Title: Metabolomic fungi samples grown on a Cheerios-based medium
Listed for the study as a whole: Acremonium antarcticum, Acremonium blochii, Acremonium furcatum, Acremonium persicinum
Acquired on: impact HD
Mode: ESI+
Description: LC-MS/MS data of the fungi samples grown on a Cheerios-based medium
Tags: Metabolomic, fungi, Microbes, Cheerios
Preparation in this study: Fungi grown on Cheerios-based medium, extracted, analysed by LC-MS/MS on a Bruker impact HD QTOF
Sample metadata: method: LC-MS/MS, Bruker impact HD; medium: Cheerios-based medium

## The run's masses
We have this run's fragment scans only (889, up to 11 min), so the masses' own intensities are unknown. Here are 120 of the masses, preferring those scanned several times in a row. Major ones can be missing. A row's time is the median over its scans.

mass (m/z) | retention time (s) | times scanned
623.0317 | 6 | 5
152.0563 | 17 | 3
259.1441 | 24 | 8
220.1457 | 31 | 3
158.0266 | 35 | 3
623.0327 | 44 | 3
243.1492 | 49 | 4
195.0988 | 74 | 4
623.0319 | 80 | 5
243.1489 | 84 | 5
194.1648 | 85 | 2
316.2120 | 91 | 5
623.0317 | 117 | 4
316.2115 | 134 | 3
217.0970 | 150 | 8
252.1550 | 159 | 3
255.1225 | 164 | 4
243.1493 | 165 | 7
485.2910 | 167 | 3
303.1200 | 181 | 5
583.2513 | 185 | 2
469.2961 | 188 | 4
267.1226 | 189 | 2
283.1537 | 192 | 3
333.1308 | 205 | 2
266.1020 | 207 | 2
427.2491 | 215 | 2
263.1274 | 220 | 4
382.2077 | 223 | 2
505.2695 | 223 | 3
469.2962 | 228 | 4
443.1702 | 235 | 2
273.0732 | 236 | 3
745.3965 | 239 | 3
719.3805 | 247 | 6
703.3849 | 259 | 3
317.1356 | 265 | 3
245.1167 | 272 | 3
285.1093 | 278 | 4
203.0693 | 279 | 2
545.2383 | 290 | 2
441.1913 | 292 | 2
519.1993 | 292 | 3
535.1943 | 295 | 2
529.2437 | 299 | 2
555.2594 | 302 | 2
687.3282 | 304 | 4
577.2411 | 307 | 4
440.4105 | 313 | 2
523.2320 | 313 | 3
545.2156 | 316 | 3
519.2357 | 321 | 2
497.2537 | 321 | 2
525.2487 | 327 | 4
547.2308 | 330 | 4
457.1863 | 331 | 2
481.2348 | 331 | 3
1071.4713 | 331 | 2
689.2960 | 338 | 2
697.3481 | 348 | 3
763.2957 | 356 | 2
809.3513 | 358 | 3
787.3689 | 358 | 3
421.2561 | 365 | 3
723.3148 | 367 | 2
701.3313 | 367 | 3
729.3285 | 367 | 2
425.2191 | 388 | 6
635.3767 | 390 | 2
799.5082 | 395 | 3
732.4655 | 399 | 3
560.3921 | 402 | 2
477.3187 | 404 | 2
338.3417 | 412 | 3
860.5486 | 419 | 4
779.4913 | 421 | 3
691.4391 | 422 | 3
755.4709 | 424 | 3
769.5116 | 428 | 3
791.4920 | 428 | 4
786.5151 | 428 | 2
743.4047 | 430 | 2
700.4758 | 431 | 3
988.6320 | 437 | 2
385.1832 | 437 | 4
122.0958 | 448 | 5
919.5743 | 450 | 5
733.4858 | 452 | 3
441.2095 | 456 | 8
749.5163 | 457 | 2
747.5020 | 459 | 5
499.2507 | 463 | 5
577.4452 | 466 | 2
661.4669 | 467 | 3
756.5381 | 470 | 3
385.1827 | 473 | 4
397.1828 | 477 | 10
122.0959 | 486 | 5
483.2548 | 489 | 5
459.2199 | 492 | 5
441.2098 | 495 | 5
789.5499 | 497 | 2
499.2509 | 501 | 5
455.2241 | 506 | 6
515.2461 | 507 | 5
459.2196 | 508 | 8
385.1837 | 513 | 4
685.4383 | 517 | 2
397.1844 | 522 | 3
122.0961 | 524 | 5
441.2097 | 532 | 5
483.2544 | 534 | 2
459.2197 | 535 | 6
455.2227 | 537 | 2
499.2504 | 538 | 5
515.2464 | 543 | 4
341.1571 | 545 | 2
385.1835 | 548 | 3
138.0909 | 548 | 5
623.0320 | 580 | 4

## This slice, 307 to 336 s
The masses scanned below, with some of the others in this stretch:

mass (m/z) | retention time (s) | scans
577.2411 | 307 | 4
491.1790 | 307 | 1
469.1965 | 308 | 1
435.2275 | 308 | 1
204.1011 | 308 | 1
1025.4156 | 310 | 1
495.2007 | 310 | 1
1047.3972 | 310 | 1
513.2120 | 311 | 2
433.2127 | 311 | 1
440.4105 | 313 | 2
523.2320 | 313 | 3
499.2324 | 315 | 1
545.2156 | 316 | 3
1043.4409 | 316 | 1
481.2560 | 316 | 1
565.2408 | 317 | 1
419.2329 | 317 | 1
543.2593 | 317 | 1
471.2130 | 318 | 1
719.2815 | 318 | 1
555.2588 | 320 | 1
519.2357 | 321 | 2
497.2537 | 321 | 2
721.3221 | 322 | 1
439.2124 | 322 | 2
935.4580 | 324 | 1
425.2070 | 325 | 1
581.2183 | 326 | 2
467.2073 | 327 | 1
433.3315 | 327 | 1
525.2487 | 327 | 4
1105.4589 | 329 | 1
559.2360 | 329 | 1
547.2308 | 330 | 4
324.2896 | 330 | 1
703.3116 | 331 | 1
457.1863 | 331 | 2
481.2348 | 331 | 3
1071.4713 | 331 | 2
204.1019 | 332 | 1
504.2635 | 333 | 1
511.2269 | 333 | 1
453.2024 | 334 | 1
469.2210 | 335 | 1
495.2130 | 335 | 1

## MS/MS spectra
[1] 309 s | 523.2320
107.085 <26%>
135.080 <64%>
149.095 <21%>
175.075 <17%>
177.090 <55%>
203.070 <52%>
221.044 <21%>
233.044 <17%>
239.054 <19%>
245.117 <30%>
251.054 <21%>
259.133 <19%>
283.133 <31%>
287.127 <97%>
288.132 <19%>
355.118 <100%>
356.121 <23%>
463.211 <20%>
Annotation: C30H35O8+; most likely C30H34O8 as [M+H]+. No structure assigned. Confidence 0.94.
Candidates for C30H34O8 [M+H]+, with the chance of each: Pafuranone A, CCC=CC=CC1(C)OC(CC(C)c2c(C)oc(=O)c3c2OC(C)(C=CC=CCC)C3=O)=C(C(=O)O)C1=O 50%; none of these 50%
Peak formulas, by exact mass: 107.085 C8H11+; 135.080 C9H11O+; 149.095 C10H13O+; 175.075 C11H11O2+; 177.090 C11H13O2+; 203.070 C12H11O3+; 221.044 C11H9O5+; 233.044 C12H9O5+; 239.054 C11H11O6+; 245.117 C15H17O3+; 251.054 C12H11O6+; 259.133 C16H19O3+; 283.133 C18H19O3+; 287.127 C17H19O4+; 355.118 C20H19O6+ (loss of C10H16O2); 463.211 C28H31O6+ (loss of C2H4O2)

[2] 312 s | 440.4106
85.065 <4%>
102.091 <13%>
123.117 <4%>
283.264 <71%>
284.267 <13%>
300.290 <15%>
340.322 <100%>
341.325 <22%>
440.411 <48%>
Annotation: C27H54NO3+; most likely C27H53NO3 as [M+H]+. No structure assigned. Confidence 0.94.
Candidates for C27H53NO3 [M+H]+, with the chance of each: CCCCCCCCCCCCCCCC(=O)OCCN1C(C)(C)CC(O)CC1(C)C (in silico) 20%; none of these 80%
Peak formulas, by exact mass: 102.091 C5H12NO+; 283.264 C18H35O2+ (loss of C9H19NO); 300.290 C18H38NO2+ (loss of C9H16O); 340.322 C21H42NO2+ (loss of C6H12O); 440.411 precursor

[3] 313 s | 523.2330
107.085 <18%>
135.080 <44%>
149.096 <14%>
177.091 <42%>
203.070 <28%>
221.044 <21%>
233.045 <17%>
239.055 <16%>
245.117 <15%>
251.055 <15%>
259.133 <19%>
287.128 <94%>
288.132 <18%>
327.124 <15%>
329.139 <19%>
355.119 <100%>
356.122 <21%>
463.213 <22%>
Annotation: C30H35O8+; most likely C30H34O8 as [M+H]+. No structure assigned. Confidence 0.95.
Candidates for C30H34O8 [M+H]+, with the chance of each: Pafuranone A, CCC=CC=CC1(C)OC(CC(C)c2c(C)oc(=O)c3c2OC(C)(C=CC=CCC)C3=O)=C(C(=O)O)C1=O 50%; none of these 50%
Peak formulas, by exact mass: 107.085 C8H11+; 135.080 C9H11O+; 149.096 C10H13O+; 177.091 C11H13O2+; 203.070 C12H11O3+; 221.044 C11H9O5+; 233.045 C12H9O5+; 239.055 C11H11O6+; 245.117 C15H17O3+; 251.055 C12H11O6+; 259.133 C16H19O3+; 287.128 C17H19O4+; 327.124 C19H19O5+ (loss of C11H16O3); 329.139 C19H21O5+ (loss of C11H14O3); 355.119 C20H19O6+ (loss of C10H16O2)

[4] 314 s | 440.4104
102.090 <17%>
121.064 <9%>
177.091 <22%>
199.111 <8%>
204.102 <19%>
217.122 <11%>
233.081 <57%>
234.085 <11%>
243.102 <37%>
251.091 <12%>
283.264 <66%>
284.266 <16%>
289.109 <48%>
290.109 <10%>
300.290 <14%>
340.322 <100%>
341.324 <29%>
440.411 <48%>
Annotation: Ion formula probably C27H54NO3+. This scan alone may not settle the call.

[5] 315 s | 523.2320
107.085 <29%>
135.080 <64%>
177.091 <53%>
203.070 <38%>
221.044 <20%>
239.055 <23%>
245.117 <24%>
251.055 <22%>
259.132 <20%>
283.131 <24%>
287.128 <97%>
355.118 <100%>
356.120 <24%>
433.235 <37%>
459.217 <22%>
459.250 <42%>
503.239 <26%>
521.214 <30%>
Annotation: C30H35O8+; most likely C30H34O8 as [M+H]+. No structure assigned. Confidence 0.94.
Candidates for C30H34O8 [M+H]+, with the chance of each: Pafuranone A, CCC=CC=CC1(C)OC(CC(C)c2c(C)oc(=O)c3c2OC(C)(C=CC=CCC)C3=O)=C(C(=O)O)C1=O 50%; none of these 50%
Peak formulas, by exact mass: 107.085 C8H11+; 135.080 C9H11O+; 177.091 C11H13O2+; 203.070 C12H11O3+; 221.044 C11H9O5+; 239.055 C11H11O6+; 245.117 C15H17O3+; 251.055 C12H11O6+; 259.132 C16H19O3+; 283.131 C18H19O3+; 287.128 C17H19O4+; 355.118 C20H19O6+ (loss of C10H16O2); 433.235 C28H33O4+ (loss of C2H2O4); 459.217 C29H31O5+ (loss of CH2O2 + H2O)

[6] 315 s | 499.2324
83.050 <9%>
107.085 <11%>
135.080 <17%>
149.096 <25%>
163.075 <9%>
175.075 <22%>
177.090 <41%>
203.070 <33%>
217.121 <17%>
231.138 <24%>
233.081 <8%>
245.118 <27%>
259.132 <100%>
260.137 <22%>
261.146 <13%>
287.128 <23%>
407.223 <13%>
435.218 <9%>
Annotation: C28H35O8+; most likely C28H34O8 as [M+H]+. No structure assigned. Confidence 0.76.
Peak formulas, by exact mass: 83.050 C5H7O+; 107.085 C8H11+; 135.080 C9H11O+; 149.096 C10H13O+; 163.075 C10H11O2+; 175.075 C11H11O2+; 177.090 C11H13O2+; 203.070 C12H11O3+; 217.121 C14H17O2+; 231.138 C15H19O2+; 233.081 C13H13O4+; 245.118 C15H17O3+; 259.132 C16H19O3+; 287.128 C17H19O4+; 407.223 C26H31O4+ (loss of C2H4O4); 435.218 C27H31O5+ (loss of CH2O2 + H2O)

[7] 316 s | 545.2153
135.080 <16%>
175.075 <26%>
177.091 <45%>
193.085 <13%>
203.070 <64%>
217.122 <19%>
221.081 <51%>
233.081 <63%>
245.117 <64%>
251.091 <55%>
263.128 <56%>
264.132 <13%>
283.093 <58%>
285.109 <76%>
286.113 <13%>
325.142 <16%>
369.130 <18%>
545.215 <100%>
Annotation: Comes out with scan 1, and the two masses fit one molecule, C30H34O8, as [M+H]+ there and [M+Na]+ here. So this ion is probably C30H34NaO8+.
Peak formulas, by exact mass: 135.080 C9H11O+; 175.075 C11H11O2+; 177.091 C11H13O2+; 193.085 C11H13O3+; 203.070 C12H11O3+; 217.122 C14H17O2+; 221.081 C12H13O4+; 233.081 C13H13O4+; 245.117 C15H17O3+; 251.091 C13H15O5+; 263.128 C15H19O4+; 283.093 C15H16NaO4+; 285.109 C15H18NaO4+; 369.130 C19H22NaO6+ (loss of C11H12O2); 545.215 precursor

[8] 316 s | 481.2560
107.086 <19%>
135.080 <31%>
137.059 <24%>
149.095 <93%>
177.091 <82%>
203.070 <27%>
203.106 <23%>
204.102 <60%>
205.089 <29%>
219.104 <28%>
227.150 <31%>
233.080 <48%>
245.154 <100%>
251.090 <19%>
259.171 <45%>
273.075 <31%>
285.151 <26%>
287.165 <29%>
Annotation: No annotation.

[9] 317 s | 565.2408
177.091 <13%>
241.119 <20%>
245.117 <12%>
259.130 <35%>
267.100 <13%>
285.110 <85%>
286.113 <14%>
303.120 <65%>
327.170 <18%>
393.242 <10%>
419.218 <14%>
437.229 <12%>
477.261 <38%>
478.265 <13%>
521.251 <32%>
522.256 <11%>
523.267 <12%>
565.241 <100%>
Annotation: Tentatively CCCCCC(=O)Cc1cc(OC)cc(O)c1C(=O)Oc1cc(CC(=O)CCCCC)c(C(=O)O)c(OC)c1 or a related isomer (C30H38O9, [M+Na]+). Confidence 0.58.
Candidates for C30H38O9 [M+Na]+, with the chance of each: CCCCCC(=O)Cc1cc(OC)cc(O)c1C(=O)Oc1cc(CC(=O)CCCCC)c(C(=O)O)c(OC)c1 10%; none of these 90%
Peak formulas, by exact mass: 177.091 C11H13O2+; 241.119 C14H18NaO2+; 245.117 C15H17O3+; 259.130 C14H20NaO3+; 327.170 C22H24NaO+; 393.242 C26H33O3+ (loss of C4H5NaO6); 521.251 C29H38NaO7+ (loss of CO2); 565.241 precursor

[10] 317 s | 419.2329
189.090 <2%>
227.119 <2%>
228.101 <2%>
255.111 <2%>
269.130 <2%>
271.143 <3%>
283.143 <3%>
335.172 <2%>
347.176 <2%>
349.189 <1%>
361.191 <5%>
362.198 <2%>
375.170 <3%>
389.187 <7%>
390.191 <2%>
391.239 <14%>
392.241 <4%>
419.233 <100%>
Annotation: Formula candidates: C26H31N2O3+ 0.54. Top candidate: [M+H]+ of C26H30N2O3. Assuming C26H31N2O3+: assigned product ions: 391.239 C25H31N2O2+, 389.187 C24H25N2O3+, 375.170 C23H23N2O3+, 361.191 C23H25N2O2+, 349.189 C22H25N2O2+, 347.176 C22H23N2O2+, 283.143 C17H19N2O2+, 271.143 C16H19N2O2+, 228.101 C14H14NO2+, 227.119 C14H15N2O+, 189.090 C12H13O2+. Precursor loses CO to 391.239.

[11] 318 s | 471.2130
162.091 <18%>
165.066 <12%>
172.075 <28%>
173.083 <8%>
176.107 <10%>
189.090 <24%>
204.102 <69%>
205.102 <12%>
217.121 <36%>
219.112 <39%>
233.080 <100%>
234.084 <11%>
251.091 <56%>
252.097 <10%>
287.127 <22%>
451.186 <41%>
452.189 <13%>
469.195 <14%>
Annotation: Ion formula probably C28H32NaO5+. This ion alone may not settle the call.

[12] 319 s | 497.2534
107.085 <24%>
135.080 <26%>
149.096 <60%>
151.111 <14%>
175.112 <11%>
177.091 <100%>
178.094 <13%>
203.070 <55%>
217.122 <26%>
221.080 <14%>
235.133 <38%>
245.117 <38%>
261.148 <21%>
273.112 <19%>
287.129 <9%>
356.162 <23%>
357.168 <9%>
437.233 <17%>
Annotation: Ion formula probably C29H37O7+. Confidence 0.78.
Peak formulas, by exact mass: 107.085 C8H11+; 135.080 C9H11O+; 149.096 C10H13O+; 151.111 C10H15O+; 175.112 C12H15O+; 177.091 C11H13O2+; 203.070 C12H11O3+; 217.122 C14H17O2+; 221.080 C12H13O4+; 235.133 C14H19O3+; 245.117 C15H17O3+; 261.148 C16H21O3+; 273.112 C16H17O4+; 287.129 C17H19O4+; 356.162 C21H24O5+•; 437.233 C27H33O5+ (loss of C2H4O2)

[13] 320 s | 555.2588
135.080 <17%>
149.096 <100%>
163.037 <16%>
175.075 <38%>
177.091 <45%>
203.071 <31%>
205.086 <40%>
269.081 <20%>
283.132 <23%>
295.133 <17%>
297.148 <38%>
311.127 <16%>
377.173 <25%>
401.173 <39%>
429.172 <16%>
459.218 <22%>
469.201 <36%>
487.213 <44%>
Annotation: Small ions: 135.080 C9H11O+.

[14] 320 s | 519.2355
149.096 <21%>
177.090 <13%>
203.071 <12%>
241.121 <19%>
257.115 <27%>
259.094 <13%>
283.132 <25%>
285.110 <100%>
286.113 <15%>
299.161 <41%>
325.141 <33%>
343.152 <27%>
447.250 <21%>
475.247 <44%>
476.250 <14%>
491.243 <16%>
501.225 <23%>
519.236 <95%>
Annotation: Ion formula probably C29H36NaO7+. This ion alone may not settle the call. Confidence 0.76.
Peak formulas, by exact mass: 149.096 C10H13O+; 177.090 C11H13O2+; 203.071 C12H11O3+; 241.121 C16H17O2+; 259.094 C13H16NaO4+; 283.132 C18H19O3+; 299.161 C17H24NaO3+; 475.247 C28H36NaO5+ (loss of CO2); 501.225 C29H34NaO6+ (loss of H2O); 519.236 precursor

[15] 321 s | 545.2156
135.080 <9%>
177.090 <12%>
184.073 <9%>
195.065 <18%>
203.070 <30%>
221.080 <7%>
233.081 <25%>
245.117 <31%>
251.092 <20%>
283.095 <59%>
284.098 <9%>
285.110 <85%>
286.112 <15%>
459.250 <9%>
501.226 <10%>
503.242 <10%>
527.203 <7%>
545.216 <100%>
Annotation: This mass peaks at the same time as that of scan 1, and the two masses fit one molecule, C30H34O8, as [M+H]+ there and [M+Na]+ here. Without that clue: Formula candidates: C24H37N2O10S+ 0.08. Precursor loses CO2 to 501.226.

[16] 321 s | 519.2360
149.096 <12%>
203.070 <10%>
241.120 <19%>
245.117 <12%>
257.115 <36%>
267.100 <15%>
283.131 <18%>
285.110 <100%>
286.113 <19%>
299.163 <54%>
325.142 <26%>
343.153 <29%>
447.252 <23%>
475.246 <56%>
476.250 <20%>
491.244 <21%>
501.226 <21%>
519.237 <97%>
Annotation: Ion formula probably C29H36NaO7+. This ion alone may not settle the call. Confidence 0.74.
Peak formulas, by exact mass: 149.096 C10H13O+; 203.070 C12H11O3+; 245.117 C15H17O3+; 475.246 C28H36NaO5+ (loss of CO2); 501.226 C29H34NaO6+ (loss of H2O); 519.237 precursor

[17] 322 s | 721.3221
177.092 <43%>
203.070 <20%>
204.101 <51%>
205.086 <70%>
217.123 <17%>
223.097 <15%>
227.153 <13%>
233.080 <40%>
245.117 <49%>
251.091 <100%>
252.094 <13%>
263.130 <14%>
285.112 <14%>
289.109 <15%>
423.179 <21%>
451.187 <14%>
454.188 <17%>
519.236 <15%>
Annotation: Not annotated.

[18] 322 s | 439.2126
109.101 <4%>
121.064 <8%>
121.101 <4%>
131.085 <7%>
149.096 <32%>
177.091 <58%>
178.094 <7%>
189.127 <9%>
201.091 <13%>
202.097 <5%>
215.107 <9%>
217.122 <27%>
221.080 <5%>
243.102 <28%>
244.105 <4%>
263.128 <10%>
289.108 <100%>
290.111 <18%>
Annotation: C26H31O6+; most likely C26H30O6 as [M+H]+. No structure assigned. Confidence 0.87.
Peak formulas, by exact mass: 109.101 C8H13+; 121.064 C8H9O+; 121.101 C9H13+; 131.085 C10H11+; 149.096 C10H13O+; 177.091 C11H13O2+; 189.127 C13H17O+; 201.091 C13H13O2+; 215.107 C14H15O2+; 217.122 C14H17O2+; 221.080 C12H13O4+; 243.102 C15H15O3+ (loss of C11H16O3); 263.128 C15H19O4+ (loss of C11H12O2); 289.108 C16H17O5+ (loss of C10H14O)

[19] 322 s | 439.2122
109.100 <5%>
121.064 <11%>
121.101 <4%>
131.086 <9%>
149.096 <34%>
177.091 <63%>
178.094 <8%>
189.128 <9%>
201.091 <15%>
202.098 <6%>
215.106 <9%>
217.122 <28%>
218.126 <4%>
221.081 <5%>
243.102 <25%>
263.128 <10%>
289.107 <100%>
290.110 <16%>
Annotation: C26H31O6+; most likely C26H30O6 as [M+H]+. No structure assigned. Confidence 0.87.
Peak formulas, by exact mass: 109.100 C8H13+; 121.064 C8H9O+; 121.101 C9H13+; 131.086 C10H11+; 149.096 C10H13O+; 177.091 C11H13O2+; 189.128 C13H17O+; 201.091 C13H13O2+; 215.106 C14H15O2+; 217.122 C14H17O2+; 221.081 C12H13O4+; 243.102 C15H15O3+ (loss of C11H16O3); 263.128 C15H19O4+ (loss of C11H12O2); 289.107 C16H17O5+ (loss of C10H14O)

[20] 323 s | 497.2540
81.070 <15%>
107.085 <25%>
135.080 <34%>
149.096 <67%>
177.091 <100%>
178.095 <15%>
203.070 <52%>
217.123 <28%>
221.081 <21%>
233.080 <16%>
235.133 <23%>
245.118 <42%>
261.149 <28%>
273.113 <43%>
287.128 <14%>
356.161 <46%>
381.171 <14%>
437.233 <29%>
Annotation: Ion formula probably C29H37O7+. Confidence 0.78.
Peak formulas, by exact mass: 81.070 C6H9+; 107.085 C8H11+; 135.080 C9H11O+; 149.096 C10H13O+; 177.091 C11H13O2+; 203.070 C12H11O3+; 217.123 C14H17O2+; 221.081 C12H13O4+; 233.080 C13H13O4+; 235.133 C14H19O3+; 245.118 C15H17O3+; 261.149 C16H21O3+; 273.113 C16H17O4+; 287.128 C17H19O4+; 356.161 C21H24O5+•; 437.233 C27H33O5+ (loss of C2H4O2)

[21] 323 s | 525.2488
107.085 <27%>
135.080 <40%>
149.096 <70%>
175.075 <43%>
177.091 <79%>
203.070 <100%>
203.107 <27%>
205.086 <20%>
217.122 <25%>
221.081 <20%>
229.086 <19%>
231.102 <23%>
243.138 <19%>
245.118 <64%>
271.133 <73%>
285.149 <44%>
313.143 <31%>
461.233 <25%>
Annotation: Ion formula probably C30H37O8+. Confidence 0.80.
Peak formulas, by exact mass: 107.085 C8H11+; 135.080 C9H11O+; 149.096 C10H13O+; 175.075 C11H11O2+; 177.091 C11H13O2+; 203.070 C12H11O3+; 203.107 C13H15O2+; 205.086 C12H13O3+; 217.122 C14H17O2+; 221.081 C12H13O4+; 229.086 C14H13O3+; 231.102 C14H15O3+; 243.138 C16H19O2+; 245.118 C15H17O3+; 271.133 C17H19O3+; 285.149 C18H21O3+; 313.143 C19H21O4+; 461.233 C29H33O5+ (loss of CH2O2 + H2O)

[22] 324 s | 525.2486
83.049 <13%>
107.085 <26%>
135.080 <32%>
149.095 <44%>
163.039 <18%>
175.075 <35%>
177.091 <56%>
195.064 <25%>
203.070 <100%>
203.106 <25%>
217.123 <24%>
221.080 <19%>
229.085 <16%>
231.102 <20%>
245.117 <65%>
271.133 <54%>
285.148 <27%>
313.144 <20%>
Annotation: Ion formula probably C30H37O8+. Confidence 0.80.
Peak formulas, by exact mass: 83.049 C5H7O+; 107.085 C8H11+; 135.080 C9H11O+; 149.095 C10H13O+; 163.039 C9H7O3+; 175.075 C11H11O2+; 177.091 C11H13O2+; 195.064 C10H11O4+; 203.070 C12H11O3+; 203.106 C13H15O2+; 221.080 C12H13O4+; 229.085 C14H13O3+; 231.102 C14H15O3+; 245.117 C15H17O3+; 271.133 C17H19O3+; 285.148 C18H21O3+; 313.144 C19H21O4+

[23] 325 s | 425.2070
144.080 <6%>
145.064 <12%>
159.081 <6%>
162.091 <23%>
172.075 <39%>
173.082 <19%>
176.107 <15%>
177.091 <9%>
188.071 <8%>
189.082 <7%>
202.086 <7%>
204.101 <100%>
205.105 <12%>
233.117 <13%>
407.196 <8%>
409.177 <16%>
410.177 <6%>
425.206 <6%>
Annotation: C24H29N2O5+; most likely C24H28N2O5 as [M+H]+. No structure assigned. Confidence 0.84.
Peak formulas, by exact mass: 144.080 C10H10N+; 145.064 C10H9O+; 159.081 C11H11O+; 162.091 C10H12NO+; 172.075 C11H10NO+; 176.107 C11H14NO+; 177.091 C11H13O2+; 188.071 C11H10NO2+; 202.086 C12H12NO2+; 204.101 C12H14NO2+; 233.117 C14H17O3+ (loss of C10H12N2O2); 407.196 C24H27N2O4+ (loss of H2O); 409.177 C23H25N2O5+ (loss of CH4); 425.206 precursor

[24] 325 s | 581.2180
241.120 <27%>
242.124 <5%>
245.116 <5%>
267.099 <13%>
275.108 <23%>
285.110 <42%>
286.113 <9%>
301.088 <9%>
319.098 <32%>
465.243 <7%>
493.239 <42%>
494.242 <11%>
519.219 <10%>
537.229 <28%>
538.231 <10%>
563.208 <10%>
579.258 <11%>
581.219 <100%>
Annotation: Precursor loses H2O to 563.208, CO2 to 537.229.

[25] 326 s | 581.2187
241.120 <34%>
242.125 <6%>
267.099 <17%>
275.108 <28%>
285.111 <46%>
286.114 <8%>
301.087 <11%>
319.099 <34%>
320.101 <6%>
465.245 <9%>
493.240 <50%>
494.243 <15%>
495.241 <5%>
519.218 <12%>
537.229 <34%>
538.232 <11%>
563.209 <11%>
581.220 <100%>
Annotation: Precursor loses H2O to 563.209, CO2 to 537.229.

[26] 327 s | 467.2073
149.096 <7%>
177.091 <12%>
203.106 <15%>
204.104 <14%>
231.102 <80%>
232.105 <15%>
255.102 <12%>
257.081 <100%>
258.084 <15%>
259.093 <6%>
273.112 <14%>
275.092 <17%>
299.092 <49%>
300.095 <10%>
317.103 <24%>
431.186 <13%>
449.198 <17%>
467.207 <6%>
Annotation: Ion formula probably C27H31O7+. Confidence 0.58.
Candidates for C27H30O7 [M+H]+, with the chance of each: Sassafrin C, CCC(C)C=C(C)C=CC(=O)C=C(O)C1=C2C3=COC(CC(C)O)=CC3=CC(=O)C2(C)OC1=O 20%; none of these 80%
Peak formulas, by exact mass: 149.096 C10H13O+; 177.091 C11H13O2+; 203.106 C13H15O2+; 231.102 C14H15O3+; 255.102 C16H15O3+; 257.081 C15H13O4+; 273.112 C16H17O4+ (loss of C11H14O3); 275.092 C15H15O5+ (loss of C12H16O2); 299.092 C17H15O5+ (loss of C10H16O2); 317.103 C17H17O6+ (loss of C10H14O); 431.186 C27H27O5+ (loss of 2 H2O); 467.207 precursor

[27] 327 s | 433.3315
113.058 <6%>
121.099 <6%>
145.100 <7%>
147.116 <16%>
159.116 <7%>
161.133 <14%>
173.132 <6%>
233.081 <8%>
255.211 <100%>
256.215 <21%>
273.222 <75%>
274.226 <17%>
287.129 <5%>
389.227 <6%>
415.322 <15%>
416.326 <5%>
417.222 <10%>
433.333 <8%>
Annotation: C27H45O4+; most likely C27H44O4 as [M+H]+. No structure assigned. Confidence 0.96.
Peak formulas, by exact mass: 147.116 C11H15+; 159.116 C12H15+; 161.133 C12H17+; 173.132 C13H17+; 255.211 C19H27+ (loss of C8H18O4); 273.222 C19H29O+ (loss of C8H16O3); 433.333 precursor

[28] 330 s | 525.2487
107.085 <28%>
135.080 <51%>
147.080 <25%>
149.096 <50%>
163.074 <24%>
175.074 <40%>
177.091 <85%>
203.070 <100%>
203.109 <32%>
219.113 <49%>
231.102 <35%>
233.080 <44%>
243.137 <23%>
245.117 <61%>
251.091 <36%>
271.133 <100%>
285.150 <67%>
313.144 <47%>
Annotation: Ion formula probably C30H37O8+. Confidence 0.80.
Peak formulas, by exact mass: 107.085 C8H11+; 135.080 C9H11O+; 147.080 C10H11O+; 149.096 C10H13O+; 163.074 C10H11O2+; 175.074 C11H11O2+; 177.091 C11H13O2+; 203.070 C12H11O3+; 231.102 C14H15O3+; 233.080 C13H13O4+; 243.137 C16H19O2+; 245.117 C15H17O3+; 251.091 C13H15O5+; 271.133 C17H19O3+; 313.144 C19H21O4+

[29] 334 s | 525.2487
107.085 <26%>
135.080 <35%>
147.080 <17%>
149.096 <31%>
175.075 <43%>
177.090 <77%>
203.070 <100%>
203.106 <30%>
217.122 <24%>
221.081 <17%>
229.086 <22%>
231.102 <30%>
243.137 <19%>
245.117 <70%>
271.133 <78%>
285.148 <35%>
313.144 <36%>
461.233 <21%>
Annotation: Ion formula probably C30H37O8+. Confidence 0.80.
Peak formulas, by exact mass: 107.085 C8H11+; 135.080 C9H11O+; 147.080 C10H11O+; 149.096 C10H13O+; 175.075 C11H11O2+; 177.090 C11H13O2+; 203.070 C12H11O3+; 203.106 C13H15O2+; 217.122 C14H17O2+; 221.081 C12H13O4+; 229.086 C14H13O3+; 231.102 C14H15O3+; 243.137 C16H19O2+; 245.117 C15H17O3+; 271.133 C17H19O3+; 285.148 C18H21O3+; 313.144 C19H21O4+; 461.233 C29H33O5+ (loss of CH2O2 + H2O)

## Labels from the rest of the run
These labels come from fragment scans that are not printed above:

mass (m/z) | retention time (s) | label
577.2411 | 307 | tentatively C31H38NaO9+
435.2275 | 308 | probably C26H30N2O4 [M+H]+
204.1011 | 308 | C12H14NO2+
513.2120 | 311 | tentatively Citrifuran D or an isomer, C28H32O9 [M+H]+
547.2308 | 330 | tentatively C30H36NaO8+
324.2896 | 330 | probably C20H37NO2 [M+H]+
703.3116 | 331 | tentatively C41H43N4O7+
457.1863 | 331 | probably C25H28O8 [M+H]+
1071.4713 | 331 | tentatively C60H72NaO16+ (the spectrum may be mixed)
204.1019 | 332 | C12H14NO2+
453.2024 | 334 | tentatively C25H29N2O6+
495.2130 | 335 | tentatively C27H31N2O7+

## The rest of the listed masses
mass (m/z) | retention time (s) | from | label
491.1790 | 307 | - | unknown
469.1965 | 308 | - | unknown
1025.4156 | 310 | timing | probably [2M+H]+ of the molecule that gives 513.2120 (tentatively Citrifuran D or an isomer)
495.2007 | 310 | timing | probably [M+H-H2O]+ of the molecule that gives 513.2120 (tentatively Citrifuran D or an isomer)
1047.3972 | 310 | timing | probably [2M+Na]+ of the molecule that gives 513.2120 (tentatively Citrifuran D or an isomer)
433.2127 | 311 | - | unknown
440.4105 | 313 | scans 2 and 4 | probably C27H53NO3 [M+H]+
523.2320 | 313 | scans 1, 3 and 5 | probably C30H34O8 [M+H]+
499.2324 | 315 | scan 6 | probably C28H34O8 [M+H]+
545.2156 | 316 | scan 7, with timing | probably [M+Na]+ of the molecule that gives 523.2320 (C30H34O8)
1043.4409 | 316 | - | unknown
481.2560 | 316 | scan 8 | unknown
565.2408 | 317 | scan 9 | tentatively CCCCCC(=O)Cc1cc(OC)cc(O)c1C(=O)Oc1cc(CC(=O)CCCCC)c(C(=O)O)c(OC)c1 or an isomer, C30H38O9 [M+Na]+
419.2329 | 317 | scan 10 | unknown
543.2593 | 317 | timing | probably [M+H]+ of the molecule that gives 565.2408 (C30H38O9)
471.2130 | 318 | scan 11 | tentatively C28H32NaO5+
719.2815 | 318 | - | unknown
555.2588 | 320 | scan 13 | unknown
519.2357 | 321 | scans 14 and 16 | tentatively C29H36NaO7+
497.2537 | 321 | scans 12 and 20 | tentatively C29H37O7+
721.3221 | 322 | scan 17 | unknown
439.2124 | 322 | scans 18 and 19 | probably C26H30O6 [M+H]+
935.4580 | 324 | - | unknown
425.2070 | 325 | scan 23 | probably C24H28N2O5 [M+H]+
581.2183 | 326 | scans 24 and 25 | unknown
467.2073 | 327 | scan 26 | tentatively C27H31O7+
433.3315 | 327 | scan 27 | probably C27H44O4 [M+H]+
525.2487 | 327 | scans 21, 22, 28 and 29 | tentatively C30H37O8+
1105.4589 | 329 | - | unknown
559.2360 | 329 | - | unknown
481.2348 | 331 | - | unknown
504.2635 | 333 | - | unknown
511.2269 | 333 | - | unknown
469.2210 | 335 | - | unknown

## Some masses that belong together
- At 311 s, 4 masses probably come from one molecule, tentatively Citrifuran D or an isomer (C28H32O9): 513.2120 [M+H]+, 495.2007 [M+H-H2O]+, 1025.4156 [2M+H]+ and 1047.3972 [2M+Na]+.
- At 313 s, 2 masses probably come from one molecule, C30H34O8: 523.2320 [M+H]+ and 545.2156 [M+Na]+.
- At 317 s, 2 masses probably come from one molecule, tentatively CCCCCC(=O)Cc1cc(OC)cc(O)c1C(=O)Oc1cc(CC(=O)CCCCC)c(C(=O)O)c(OC)c1 or an isomer (C30H38O9): 565.2408 [M+Na]+ and 543.2593 [M+H]+.